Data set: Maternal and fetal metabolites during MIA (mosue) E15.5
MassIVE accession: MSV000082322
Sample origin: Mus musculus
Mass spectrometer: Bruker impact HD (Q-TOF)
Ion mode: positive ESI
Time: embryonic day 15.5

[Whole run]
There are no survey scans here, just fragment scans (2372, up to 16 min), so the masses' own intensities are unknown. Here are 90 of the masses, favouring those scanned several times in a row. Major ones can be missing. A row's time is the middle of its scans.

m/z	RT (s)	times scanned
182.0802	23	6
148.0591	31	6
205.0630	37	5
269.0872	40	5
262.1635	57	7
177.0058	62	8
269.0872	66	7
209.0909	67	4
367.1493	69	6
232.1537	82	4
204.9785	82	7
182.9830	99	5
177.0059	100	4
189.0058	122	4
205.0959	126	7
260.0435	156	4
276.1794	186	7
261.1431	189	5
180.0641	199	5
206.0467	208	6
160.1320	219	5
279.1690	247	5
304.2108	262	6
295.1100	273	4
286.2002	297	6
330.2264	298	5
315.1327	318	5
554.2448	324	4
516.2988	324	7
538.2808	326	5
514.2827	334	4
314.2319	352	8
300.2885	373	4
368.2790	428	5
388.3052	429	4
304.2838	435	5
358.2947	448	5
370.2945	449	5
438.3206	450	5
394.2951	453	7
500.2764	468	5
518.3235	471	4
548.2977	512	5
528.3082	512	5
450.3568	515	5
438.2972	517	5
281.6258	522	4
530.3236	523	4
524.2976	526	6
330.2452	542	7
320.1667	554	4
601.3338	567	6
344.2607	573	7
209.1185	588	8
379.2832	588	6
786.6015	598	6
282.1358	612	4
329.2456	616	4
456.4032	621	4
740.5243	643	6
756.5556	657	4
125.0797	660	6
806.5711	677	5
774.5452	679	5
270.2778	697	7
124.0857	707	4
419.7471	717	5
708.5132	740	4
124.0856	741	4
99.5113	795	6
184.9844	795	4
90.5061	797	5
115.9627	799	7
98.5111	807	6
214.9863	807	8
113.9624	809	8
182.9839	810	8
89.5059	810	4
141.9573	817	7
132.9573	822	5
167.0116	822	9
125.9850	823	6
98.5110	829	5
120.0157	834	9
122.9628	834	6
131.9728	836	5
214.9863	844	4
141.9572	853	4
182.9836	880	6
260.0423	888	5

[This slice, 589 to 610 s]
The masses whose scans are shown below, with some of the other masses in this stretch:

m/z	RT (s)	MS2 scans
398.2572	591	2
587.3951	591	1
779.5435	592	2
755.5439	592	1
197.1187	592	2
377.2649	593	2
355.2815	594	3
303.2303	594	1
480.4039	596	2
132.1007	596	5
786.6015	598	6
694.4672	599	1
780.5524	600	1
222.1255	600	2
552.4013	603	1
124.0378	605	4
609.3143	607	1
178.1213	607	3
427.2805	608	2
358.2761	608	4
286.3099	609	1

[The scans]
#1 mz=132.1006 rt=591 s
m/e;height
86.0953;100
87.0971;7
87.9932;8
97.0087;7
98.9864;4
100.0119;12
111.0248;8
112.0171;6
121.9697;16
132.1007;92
C6H14NO2+; most likely C6H13NO2 as [M+H]+. No structure assigned. A better scan would help confirm this.
Fragment ions:
  86.0953 = C5H12N+ (CH2O2 lost)
  132.1007 = precursor
Structure candidates for C6H13NO2 [M+H]+, most likely first:
  Leucine, CC(C)CC(N)C(=O)O, p=46%
  Isoleucine, CCC(C)C(N)C(=O)O, p=4%
  other, p=50%

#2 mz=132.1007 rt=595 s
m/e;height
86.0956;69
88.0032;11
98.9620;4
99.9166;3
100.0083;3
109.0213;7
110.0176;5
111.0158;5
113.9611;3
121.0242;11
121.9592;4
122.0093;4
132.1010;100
C6H14NO2+; most likely C6H13NO2 as [M+H]+. No structure assigned.
Fragment ions:
  86.0956 = C5H12N+ (CH2O2 lost)
  132.1010 = precursor
Structure candidates for C6H13NO2 [M+H]+, most likely first:
  Leucine, CC(C)CC(N)C(=O)O, p=8%
  Isoleucine, CCC(C)C(N)C(=O)O, p=5%
  other, p=87%

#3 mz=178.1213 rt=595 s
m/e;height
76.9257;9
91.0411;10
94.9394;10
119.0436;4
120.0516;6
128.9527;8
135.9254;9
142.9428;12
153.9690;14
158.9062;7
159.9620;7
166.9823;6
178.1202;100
Tentative composition C11H16NO+. A better scan would help confirm this.

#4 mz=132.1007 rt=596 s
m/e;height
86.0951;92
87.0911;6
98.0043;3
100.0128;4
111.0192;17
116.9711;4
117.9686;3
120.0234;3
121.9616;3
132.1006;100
C6H14NO2+; most likely C6H13NO2 as [M+H]+. No structure assigned. Class: Carboxylic acids and derivatives. A better scan would help confirm this.
Fragment ions:
  86.0951 = C5H12N+ (CH2O2 lost)
  132.1006 = precursor
Structure candidates for C6H13NO2 [M+H]+, most likely first:
  Leucine, CC(C)CC(N)C(=O)O, p=16%
  Isoleucine, CCC(C)C(N)C(=O)O, p=4%
  other, p=80%

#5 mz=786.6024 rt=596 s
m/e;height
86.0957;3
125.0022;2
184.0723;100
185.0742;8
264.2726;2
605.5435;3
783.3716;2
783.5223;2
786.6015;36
Fragments are those of a phosphatidylcholine. Mass fits PC 36:2, C44H84NO8P, as [M+H]+.
Fragment ions:
  184.0723 = C5H15NO4P+
  786.6015 = precursor

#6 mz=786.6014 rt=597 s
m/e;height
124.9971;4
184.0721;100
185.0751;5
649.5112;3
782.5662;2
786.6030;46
phosphatidylcholine; PC 36:2; C44H84NO8P; [M+H]+.
Fragment ions:
  184.0721 = C5H15NO4P+
  786.6030 = precursor

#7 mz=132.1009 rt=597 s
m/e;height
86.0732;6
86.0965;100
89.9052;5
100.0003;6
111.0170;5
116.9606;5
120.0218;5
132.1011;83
C6H14NO2+; most likely C6H13NO2 as [M+H]+. No structure assigned.
Fragment ions:
  86.0965 = C5H12N+ (CH2O2 lost)
  132.1011 = precursor
Structure candidates for C6H13NO2 [M+H]+, most likely first:
  Leucine, CC(C)CC(N)C(=O)O, p=31%
  Isoleucine, CCC(C)C(N)C(=O)O, p=6%
  other, p=63%

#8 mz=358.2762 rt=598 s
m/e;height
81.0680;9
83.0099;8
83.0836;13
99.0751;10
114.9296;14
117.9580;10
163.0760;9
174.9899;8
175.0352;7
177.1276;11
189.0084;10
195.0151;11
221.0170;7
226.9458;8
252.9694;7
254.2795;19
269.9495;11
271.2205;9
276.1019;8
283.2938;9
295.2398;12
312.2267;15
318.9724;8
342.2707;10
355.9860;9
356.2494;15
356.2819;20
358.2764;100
No confident formula. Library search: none.

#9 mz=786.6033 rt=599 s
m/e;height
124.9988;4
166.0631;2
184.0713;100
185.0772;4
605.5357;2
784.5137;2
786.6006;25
Composition C44H85NO8P+; not identified further.
Fragment ions:
  184.0713 = C5H15NO4P+
  786.6006 = precursor

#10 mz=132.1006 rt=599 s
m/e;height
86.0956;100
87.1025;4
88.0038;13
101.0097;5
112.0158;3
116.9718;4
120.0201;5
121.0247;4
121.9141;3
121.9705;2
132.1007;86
C6H14NO2+; most likely C6H13NO2 as [M+H]+. No structure assigned.
Fragment ions:
  86.0956 = C5H12N+ (CH2O2 lost)
  132.1007 = precursor
Structure candidates for C6H13NO2 [M+H]+, most likely first:
  Leucine, CC(C)CC(N)C(=O)O, p=25%
  Isoleucine, CCC(C)C(N)C(=O)O, p=7%
  other, p=68%

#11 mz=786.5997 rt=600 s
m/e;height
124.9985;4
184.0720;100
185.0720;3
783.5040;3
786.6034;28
phosphatidylcholine; PC 36:2; C44H84NO8P; [M+H]+.
Fragment ions:
  124.9985 = C2H6O4P+
  184.0720 = C5H15NO4P+
  786.6034 = precursor

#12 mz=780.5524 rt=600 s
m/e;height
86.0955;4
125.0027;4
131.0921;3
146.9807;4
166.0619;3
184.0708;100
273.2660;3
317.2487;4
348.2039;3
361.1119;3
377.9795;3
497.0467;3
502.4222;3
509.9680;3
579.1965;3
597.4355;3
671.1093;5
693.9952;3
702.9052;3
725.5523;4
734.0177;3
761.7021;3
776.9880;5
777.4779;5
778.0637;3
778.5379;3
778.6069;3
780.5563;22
C44H79NO8P+; most likely C44H78NO8P as [M+H]+. No structure assigned.
Fragment ions:
  86.0955 = C5H12N+
  184.0708 = C5H15NO4P+
  780.5563 = precursor

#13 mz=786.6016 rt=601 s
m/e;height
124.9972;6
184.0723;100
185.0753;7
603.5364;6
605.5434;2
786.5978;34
[M+H]+ of PC 36:2, C44H84NO8P (rule-based lipid annotation).
Fragment ions:
  184.0723 = C5H15NO4P+

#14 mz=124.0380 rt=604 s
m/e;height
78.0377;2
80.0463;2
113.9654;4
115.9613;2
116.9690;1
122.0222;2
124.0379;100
Tentative composition C6H6NO2+.

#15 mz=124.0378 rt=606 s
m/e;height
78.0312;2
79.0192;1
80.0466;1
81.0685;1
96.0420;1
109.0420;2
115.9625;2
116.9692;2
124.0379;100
Tentative composition C6H6NO2+. A better scan would help confirm this.

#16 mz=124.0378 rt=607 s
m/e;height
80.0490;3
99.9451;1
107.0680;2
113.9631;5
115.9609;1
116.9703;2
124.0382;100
Tentative composition C6H6NO2+. A better scan would help confirm this.

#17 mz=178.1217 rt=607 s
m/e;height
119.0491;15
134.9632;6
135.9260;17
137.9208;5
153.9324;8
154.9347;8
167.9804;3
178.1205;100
Tentative composition C11H16NO+.

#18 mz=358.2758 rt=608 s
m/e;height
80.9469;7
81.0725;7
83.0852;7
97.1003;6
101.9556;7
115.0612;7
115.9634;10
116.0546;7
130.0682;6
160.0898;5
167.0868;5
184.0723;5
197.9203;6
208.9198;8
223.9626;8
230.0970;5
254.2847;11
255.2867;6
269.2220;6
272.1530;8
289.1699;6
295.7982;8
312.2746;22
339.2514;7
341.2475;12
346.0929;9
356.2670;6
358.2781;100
Losses from the precursor: NH3 to 341.2475. Small ions: 97.1003 C7H13+, 83.0852 C6H11+. No confident formula. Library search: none.

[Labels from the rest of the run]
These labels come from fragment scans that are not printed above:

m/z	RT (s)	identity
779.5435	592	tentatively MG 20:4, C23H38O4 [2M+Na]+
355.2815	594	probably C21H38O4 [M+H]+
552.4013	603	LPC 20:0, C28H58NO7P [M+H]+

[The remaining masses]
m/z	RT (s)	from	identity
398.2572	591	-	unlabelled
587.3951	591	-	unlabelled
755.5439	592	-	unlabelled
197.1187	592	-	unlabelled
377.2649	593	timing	probably [M+Na]+ of the molecule that gives 355.2815 (C21H38O4)
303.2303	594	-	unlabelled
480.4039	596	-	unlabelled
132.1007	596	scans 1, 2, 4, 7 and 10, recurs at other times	probably C6H13NO2 [M+H]+ (perhaps background, or a peak's tail)
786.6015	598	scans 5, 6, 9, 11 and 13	PC 36:2, C44H84NO8P [M+H]+
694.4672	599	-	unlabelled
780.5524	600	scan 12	probably C44H78NO8P [M+H]+
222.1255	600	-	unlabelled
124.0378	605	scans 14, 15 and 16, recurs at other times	tentatively C6H6NO2+ (perhaps background, or a peak's tail)
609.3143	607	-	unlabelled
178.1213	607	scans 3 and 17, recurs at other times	tentatively C11H16NO+ (perhaps background, or a peak's tail)
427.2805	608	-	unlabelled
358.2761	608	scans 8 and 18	unlabelled
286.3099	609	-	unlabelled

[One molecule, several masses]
- At 594 s, 2 masses probably come from one molecule, C21H38O4: 355.2815 [M+H]+ and 377.2649 [M+Na]+.